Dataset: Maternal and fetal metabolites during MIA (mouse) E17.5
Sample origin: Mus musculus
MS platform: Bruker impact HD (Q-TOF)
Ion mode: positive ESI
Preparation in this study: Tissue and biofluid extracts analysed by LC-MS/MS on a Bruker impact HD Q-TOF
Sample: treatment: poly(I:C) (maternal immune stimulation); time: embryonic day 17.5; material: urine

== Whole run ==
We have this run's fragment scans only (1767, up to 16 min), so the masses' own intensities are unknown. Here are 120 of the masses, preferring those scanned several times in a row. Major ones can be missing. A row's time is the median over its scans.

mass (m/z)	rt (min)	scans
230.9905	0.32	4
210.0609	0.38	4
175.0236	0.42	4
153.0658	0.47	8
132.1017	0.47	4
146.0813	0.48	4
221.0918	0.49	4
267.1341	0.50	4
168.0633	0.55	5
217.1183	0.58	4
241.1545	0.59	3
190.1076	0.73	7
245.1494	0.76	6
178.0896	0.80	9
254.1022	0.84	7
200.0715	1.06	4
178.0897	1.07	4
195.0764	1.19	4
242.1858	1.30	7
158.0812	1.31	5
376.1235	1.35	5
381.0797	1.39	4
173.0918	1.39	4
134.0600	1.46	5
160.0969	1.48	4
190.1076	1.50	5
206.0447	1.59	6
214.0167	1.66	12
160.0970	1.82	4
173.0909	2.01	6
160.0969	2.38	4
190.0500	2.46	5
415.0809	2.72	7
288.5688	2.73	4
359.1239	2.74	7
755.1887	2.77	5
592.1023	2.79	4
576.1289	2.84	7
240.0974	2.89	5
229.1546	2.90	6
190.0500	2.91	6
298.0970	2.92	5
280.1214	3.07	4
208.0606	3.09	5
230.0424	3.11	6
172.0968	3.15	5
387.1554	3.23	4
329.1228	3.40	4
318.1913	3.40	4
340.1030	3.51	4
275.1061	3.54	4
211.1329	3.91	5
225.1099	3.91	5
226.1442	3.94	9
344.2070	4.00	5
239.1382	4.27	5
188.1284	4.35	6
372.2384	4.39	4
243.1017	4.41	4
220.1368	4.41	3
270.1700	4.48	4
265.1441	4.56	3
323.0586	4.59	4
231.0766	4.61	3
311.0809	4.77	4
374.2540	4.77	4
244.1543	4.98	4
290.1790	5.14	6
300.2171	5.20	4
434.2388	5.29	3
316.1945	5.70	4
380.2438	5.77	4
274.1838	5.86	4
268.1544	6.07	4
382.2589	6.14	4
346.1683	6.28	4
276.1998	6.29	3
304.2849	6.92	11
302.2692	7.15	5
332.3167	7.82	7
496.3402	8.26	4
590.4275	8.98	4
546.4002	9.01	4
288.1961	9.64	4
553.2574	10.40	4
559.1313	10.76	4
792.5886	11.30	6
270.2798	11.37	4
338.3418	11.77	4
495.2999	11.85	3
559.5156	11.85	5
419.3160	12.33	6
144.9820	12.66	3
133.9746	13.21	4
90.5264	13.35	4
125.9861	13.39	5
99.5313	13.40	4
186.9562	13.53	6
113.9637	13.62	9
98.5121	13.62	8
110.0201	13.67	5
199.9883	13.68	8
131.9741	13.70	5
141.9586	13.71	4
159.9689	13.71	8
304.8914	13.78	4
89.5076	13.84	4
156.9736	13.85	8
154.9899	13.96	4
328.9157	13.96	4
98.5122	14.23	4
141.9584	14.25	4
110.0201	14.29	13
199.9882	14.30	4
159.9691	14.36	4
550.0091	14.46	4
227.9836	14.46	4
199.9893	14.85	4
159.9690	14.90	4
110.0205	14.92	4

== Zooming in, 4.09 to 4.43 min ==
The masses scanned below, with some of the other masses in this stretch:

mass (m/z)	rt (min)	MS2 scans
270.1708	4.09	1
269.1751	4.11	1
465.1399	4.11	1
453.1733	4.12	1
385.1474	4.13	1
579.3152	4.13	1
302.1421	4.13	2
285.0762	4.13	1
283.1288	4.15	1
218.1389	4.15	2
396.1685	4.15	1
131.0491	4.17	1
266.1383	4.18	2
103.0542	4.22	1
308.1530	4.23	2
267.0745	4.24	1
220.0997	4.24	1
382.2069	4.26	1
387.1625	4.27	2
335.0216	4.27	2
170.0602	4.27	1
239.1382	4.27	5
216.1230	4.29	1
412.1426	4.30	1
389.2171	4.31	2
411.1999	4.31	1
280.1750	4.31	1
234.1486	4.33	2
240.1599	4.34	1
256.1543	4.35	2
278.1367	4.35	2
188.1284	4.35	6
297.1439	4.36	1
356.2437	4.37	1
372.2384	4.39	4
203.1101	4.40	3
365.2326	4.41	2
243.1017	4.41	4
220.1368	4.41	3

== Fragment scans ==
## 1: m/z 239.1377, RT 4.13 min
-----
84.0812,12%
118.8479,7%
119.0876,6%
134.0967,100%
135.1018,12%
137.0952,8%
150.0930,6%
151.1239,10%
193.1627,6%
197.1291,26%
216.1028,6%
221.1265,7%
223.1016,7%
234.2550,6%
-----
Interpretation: Candidate ion formulas, none certain: C12H19N2O3+, score 0.60. If right, neutral C12H18N2O3, [M+H]+. Assuming C12H19N2O3+: assigned ions: 197.1291 C10H17N2O2+, 151.1239 C9H15N2+, 137.0952 C9H13O+, 134.0967 C9H12N+, 84.0812 C5H10N+. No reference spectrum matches.

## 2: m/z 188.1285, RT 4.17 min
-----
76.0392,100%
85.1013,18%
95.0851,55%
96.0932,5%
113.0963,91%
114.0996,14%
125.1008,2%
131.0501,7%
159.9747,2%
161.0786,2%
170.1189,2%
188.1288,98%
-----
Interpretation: Likely formula C9H17NO3 ([M+H]+, ion C9H18NO3+). Estimated probability 0.97.
Candidates for C9H17NO3 [M+H]+, with the chance of each: N-Heptanoylglycine, CCCCCCC(=O)NCC(=O)O (8%) | 4-methylhexanoylglycine, CCC(C)CCC(=O)NCC(=O)O (3%) | none of these (89%)
Peaks: 188.1288: C9H18NO3+ (precursor) | 113.0963: C7H13O+ (loss of C2H5NO2) | 95.0851: C7H11+ (loss of C2H7NO3) | 85.1013: C6H13+ | 76.0392: C2H6NO2+

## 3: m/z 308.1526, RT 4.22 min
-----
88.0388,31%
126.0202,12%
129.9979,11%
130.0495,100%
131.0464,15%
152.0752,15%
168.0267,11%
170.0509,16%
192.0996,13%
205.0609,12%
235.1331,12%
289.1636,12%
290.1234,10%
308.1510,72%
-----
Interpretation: By mass alone: 88.0388 C3H6NO2+. No confident formula. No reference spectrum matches.

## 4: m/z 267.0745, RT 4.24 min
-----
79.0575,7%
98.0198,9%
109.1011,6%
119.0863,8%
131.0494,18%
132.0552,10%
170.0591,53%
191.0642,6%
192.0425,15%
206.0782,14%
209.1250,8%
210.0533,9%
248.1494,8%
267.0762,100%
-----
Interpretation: Tentative composition C13H12N2NaO3+. Another ion of the same compound would help confirm this. Estimated probability 0.73.
Peaks: 267.0762: C13H12N2NaO3+ (precursor) | 192.0425: C11H7NNaO+ (loss of C2H5NO2) | 131.0494: C9H7O+ | 119.0863: C9H11+

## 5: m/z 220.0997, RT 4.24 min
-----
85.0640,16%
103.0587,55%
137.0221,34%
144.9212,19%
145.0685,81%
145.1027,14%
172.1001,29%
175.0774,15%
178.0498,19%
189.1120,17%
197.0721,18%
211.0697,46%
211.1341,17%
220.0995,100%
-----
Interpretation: Tentative composition C9H18NO3S+.

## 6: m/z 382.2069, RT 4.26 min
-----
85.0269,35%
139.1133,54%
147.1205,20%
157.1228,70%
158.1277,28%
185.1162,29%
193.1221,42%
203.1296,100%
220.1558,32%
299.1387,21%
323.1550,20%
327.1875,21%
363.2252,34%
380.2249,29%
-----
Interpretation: Tentative composition C16H32NO9+. Another ion of the same compound would help confirm this.

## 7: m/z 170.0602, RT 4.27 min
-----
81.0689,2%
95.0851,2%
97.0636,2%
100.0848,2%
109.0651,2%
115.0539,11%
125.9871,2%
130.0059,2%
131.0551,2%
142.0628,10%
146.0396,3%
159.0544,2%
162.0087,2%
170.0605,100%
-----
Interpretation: Tentative composition C11H8NO+.

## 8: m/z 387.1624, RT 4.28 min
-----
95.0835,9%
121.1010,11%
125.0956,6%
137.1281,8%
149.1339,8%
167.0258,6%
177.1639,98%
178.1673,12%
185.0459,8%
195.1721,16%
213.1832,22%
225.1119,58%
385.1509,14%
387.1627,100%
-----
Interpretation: Likely formula C16H28O9 ([M+Na]+, ion C16H28NaO9+). This scan alone may not settle the call. Estimated probability 0.75.
Peaks: 387.1627: C16H28NaO9+ (precursor) | 225.1119: C12H17O4+ | 213.1832: C13H25O2+ | 195.1721: C11H24NaO+ | 185.0459: C8H9O5+ | 177.1639: C13H21+ | 125.0956: C8H13O+ | 121.1010: C9H13+

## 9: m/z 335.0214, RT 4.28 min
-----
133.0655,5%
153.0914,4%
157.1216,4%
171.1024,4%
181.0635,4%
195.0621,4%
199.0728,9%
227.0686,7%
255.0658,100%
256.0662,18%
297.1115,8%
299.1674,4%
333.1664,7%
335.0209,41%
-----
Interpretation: Tentative composition C15H11O7S+. Estimated probability 0.54.
Peaks: 335.0209: C15H11O7S+ (precursor) | 255.0658: C15H11O4+ (loss of SO3) | 227.0686: C14H11O3+ | 181.0635: C13H9O+

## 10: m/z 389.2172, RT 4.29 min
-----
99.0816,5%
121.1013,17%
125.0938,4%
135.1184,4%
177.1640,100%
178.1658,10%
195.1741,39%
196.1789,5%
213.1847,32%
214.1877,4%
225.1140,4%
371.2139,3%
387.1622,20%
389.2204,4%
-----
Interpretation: Composition C19H33O8+; not identified further. Estimated probability 1.00.
Peaks: 389.2204: C19H33O8+ (precursor) | 213.1847: C13H25O2+ | 195.1741: C13H23O+ | 177.1640: C13H21+ | 121.1013: C9H13+ | 99.0816: C6H11O+

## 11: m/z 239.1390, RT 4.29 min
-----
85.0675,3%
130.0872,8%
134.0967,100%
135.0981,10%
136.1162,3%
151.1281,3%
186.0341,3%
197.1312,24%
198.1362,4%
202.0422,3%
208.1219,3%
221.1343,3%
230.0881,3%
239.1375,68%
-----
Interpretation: Likely formula C12H18N2O3 ([M+H]+, ion C12H19N2O3+). This scan alone may not settle the call. Estimated probability 0.87.
Candidates for C12H18N2O3 [M+H]+, with the chance of each: CC(=O)NC(CCCCn1cccc1)C(=O)O (in silico) (16%) | none of these (84%)
Peaks: 239.1375: C12H19N2O3+ (precursor) | 134.0967: C9H12N+ | 130.0872: C6H12NO2+

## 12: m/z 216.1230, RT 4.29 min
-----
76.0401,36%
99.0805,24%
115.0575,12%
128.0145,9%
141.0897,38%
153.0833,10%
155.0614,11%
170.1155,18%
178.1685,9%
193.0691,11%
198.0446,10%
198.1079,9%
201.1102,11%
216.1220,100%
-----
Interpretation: Composition C10H18NO4+; not identified further.

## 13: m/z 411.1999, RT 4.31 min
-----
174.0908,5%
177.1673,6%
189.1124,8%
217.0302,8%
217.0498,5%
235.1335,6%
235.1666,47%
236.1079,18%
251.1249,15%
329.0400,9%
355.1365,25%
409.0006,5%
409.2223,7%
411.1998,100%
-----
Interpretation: Likely formula C19H32O8 ([M+Na]+, ion C19H32NaO8+). Another ion of the same compound would help confirm this. Estimated probability 0.71.
Peaks: 411.1998: C19H32NaO8+ (precursor) | 355.1365: C15H24NaO8+ (loss of C4H8) | 251.1249: C12H20NaO4+ | 235.1666: C13H24NaO2+ | 235.1335: C14H19O3+ | 217.0498: C12H9O4+ | 189.1124: C9H17O4+

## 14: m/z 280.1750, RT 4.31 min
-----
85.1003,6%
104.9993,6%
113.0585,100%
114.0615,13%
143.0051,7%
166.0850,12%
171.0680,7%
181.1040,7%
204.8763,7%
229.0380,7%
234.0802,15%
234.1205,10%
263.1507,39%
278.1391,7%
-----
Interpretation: Likely formula C12H22O6 ([M+NH4]+, ion C12H26NO6+). This scan alone may not settle the call. Estimated probability 0.89.
Candidates for C12H22O6 [M+NH4]+, with the chance of each: C=C(C)C(=O)OCCOCCOCCOCCO (13%) | CC=CC(=O)OCCOCCOCCOCCO (7%) | O=C(OCCOCCOCCOCCO)C1CC1 (in silico) (4%) | none of these (76%)
Peaks: 263.1507: C12H23O6+ (loss of NH3) | 166.0850: C9H12NO2+ | 113.0585: C6H9O2+ | 85.1003: C6H13+

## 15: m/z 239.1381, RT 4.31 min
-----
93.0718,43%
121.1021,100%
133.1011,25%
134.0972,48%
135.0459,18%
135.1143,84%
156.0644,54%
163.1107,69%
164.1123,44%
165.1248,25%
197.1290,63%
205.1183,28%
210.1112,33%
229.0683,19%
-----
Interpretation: Composition C12H19N2O3+; not identified further. This scan alone may not settle the call.

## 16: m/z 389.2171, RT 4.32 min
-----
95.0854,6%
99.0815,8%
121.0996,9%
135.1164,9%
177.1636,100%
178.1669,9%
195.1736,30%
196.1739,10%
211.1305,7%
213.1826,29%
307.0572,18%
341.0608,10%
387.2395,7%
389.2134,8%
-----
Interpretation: Elutes with scan 13, and together they fit one molecule, C19H32O8, as [M+Na]+ there and [M+H]+ here. That would make the ion C19H33O8+.
Peaks: 389.2134: C19H33O8+ (precursor) | 195.1736: C13H23O+ | 177.1636: C13H21+ | 135.1164: C10H15+ | 99.0815: C6H11O+ | 95.0854: C7H11+

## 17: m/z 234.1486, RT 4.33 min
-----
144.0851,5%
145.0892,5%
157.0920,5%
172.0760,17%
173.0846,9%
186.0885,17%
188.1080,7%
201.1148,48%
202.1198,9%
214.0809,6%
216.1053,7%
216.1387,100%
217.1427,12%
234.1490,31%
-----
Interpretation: Composition C14H20NO2+; not identified further. This scan alone may not settle the call. Estimated probability 0.98.
Peaks: 234.1490: C14H20NO2+ (precursor) | 216.1387: C14H18NO+ (loss of H2O) | 188.1080: C12H14NO+ (loss of C2H6O) | 172.0760: C11H10NO+

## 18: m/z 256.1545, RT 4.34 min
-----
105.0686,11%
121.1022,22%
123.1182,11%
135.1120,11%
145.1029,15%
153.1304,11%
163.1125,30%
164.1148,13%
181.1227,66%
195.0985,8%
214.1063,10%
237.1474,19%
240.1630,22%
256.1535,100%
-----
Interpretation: Tentative composition C13H22NO4+. Estimated probability 0.82.
Peaks: 256.1535: C13H22NO4+ (precursor) | 214.1063: C10H16NO4+ (loss of C3H6) | 181.1227: C11H17O2+ (loss of C2H5NO2) | 163.1125: C11H15O+ (loss of C2H7NO3) | 123.1182: C9H15+ | 121.1022: C9H13+ | 105.0686: C8H9+

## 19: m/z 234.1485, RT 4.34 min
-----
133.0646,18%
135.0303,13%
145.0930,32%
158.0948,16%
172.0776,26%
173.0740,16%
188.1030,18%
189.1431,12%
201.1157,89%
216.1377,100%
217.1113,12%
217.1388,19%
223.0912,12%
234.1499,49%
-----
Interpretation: Composition C14H20NO2+; not identified further. Estimated probability 0.99.
Peaks: 234.1499: C14H20NO2+ (precursor) | 216.1377: C14H18NO+ (loss of H2O) | 133.0646: C9H9O+

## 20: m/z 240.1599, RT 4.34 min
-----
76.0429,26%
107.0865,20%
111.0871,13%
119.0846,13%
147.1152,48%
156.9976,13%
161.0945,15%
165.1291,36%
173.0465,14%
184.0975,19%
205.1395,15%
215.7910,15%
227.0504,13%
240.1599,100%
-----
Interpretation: Tentative composition C13H22NO3+. Some main peaks are unassigned, so the spectrum may be mixed.

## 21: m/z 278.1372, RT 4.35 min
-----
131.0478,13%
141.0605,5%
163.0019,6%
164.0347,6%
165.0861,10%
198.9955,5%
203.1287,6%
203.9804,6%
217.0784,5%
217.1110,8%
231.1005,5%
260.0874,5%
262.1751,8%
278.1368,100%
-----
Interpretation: Tentative composition C13H21NNaO4+. Another ion of the same compound would help confirm this.

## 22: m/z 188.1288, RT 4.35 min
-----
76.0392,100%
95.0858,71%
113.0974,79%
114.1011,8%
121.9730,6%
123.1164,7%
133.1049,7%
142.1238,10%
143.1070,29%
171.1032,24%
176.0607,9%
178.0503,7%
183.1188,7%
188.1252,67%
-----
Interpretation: Mass differences fit NH3 to 171.1032, CH3NO to 143.1070, C2H5NO2 to 113.0974. Candidate ion formulas, none certain: C9H18NO3+, score 0.92. If right, neutral C9H17NO3, [M+H]+. Assuming C9H18NO3+: fragments: 143.1070 C8H15O2+, 142.1238 C8H16NO+, 113.0974 C7H13O+, 95.0858 C7H11+, 76.0392 C2H6NO2+. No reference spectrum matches.

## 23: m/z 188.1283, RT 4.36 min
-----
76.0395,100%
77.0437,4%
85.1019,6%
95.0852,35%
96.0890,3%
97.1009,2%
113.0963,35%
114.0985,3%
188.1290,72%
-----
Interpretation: Composition C9H18NO3+; not identified further. Estimated probability 1.00. Class: Carboxylic acids and derivatives.
Peaks: 188.1290: C9H18NO3+ (precursor) | 113.0963: C7H13O+ (loss of C2H5NO2) | 95.0852: C7H11+ (loss of C2H7NO3) | 85.1019: C6H13+ | 76.0395: C2H6NO2+

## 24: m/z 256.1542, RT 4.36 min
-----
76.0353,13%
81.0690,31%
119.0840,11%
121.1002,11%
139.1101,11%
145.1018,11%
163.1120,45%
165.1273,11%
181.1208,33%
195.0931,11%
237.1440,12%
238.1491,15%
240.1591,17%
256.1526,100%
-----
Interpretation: Tentative composition C13H22NO4+. Estimated probability 0.88.
Peaks: 256.1526: C13H22NO4+ (precursor) | 181.1208: C11H17O2+ (loss of C2H5NO2) | 165.1273: C11H17O+ (loss of C2H5NO3) | 163.1120: C11H15O+ (loss of C2H7NO3) | 145.1018: C11H13+ | 121.1002: C9H13+ | 81.0690: C6H9+

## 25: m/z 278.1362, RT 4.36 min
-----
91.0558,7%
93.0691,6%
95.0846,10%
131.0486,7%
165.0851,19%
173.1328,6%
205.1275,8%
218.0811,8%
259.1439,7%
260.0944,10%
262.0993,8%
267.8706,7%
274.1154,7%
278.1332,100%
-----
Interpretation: No confident formula. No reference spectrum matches.

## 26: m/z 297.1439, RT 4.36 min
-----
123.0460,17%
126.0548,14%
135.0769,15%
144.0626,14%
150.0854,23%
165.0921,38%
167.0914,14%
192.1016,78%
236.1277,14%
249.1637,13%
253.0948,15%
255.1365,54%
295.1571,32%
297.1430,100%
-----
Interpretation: Tentative composition C14H21N2O5+.

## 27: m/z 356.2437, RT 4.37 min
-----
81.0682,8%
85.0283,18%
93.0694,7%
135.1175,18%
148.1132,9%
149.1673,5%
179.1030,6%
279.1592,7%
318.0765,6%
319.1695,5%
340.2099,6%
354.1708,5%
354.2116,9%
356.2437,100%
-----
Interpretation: Tentative composition C19H34NO5+.

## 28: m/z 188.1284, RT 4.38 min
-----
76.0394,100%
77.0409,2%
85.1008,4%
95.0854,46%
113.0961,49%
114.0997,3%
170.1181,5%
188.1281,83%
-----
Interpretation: Composition C9H18NO3+; not identified further. Estimated probability 1.00.
Peaks: 188.1281: C9H18NO3+ (precursor) | 170.1181: C9H16NO2+ (loss of H2O) | 113.0961: C7H13O+ (loss of C2H5NO2) | 95.0854: C7H11+ (loss of C2H7NO3) | 85.1008: C6H13+ | 76.0394: C2H6NO2+

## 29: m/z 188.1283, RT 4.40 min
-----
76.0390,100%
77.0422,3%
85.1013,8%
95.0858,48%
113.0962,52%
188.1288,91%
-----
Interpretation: Likely formula C9H17NO3 ([M+H]+, ion C9H18NO3+). Estimated probability 0.98. Class: Carboxylic acids and derivatives.
Candidates for C9H17NO3 [M+H]+, with the chance of each: N-Heptanoylglycine, CCCCCCC(=O)NCC(=O)O (8%) | 4-methylhexanoylglycine, CCC(C)CCC(=O)NCC(=O)O (3%) | none of these (89%)
Peaks: 188.1288: C9H18NO3+ (precursor) | 113.0962: C7H13O+ (loss of C2H5NO2) | 95.0858: C7H11+ (loss of C2H7NO3) | 85.1013: C6H13+ | 76.0390: C2H6NO2+

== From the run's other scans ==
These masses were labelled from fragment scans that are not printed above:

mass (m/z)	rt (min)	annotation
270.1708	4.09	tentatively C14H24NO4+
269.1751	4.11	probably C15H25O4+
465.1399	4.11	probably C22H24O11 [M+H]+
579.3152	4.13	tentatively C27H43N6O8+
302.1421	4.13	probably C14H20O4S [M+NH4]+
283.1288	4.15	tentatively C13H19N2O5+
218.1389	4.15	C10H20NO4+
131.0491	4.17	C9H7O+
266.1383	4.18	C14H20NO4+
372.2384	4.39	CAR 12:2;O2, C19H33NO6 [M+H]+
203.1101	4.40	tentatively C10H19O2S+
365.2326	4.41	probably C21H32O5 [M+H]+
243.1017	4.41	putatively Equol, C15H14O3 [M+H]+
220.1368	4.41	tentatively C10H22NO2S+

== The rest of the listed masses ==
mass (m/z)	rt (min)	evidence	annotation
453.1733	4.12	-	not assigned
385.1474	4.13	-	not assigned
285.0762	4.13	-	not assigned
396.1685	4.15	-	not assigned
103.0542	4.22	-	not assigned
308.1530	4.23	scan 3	not assigned
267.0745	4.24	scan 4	tentatively C13H12N2NaO3+
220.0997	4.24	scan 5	tentatively C9H18NO3S+
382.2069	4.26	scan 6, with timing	probably [M+NH4]+ of the molecule that gives 387.1625 (C16H28O9)
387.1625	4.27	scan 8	probably C16H28O9 [M+Na]+
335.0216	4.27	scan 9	tentatively C15H11O7S+
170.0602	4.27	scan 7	tentatively C11H8NO+
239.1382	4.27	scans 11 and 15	probably C12H18N2O3 [M+H]+
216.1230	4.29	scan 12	probably C10H18NO4+
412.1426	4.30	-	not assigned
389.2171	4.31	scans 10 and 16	probably C19H32O8 [M+H]+
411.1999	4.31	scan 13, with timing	probably [M+Na]+ of the molecule that gives 389.2171 (C19H32O8)
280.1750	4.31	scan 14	probably C12H22O6 [M+NH4]+
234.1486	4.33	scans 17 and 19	probably C14H20NO2+
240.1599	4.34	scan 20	tentatively C13H22NO3+ (the spectrum may be mixed)
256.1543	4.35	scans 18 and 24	tentatively C13H22NO4+
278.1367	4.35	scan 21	tentatively C13H21NNaO4+
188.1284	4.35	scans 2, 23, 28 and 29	probably C9H17NO3 [M+H]+
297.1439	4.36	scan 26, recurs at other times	tentatively C14H21N2O5+ (perhaps background, or a peak's tail)
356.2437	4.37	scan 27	tentatively C19H34NO5+

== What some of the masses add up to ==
- At 4.27 min, 2 masses probably come from one molecule, C16H28O9: 387.1625 [M+Na]+ and 382.2069 [M+NH4]+.
- At 4.31 min, 2 masses probably come from one molecule, C19H32O8: 389.2171 [M+H]+ and 411.1999 [M+Na]+.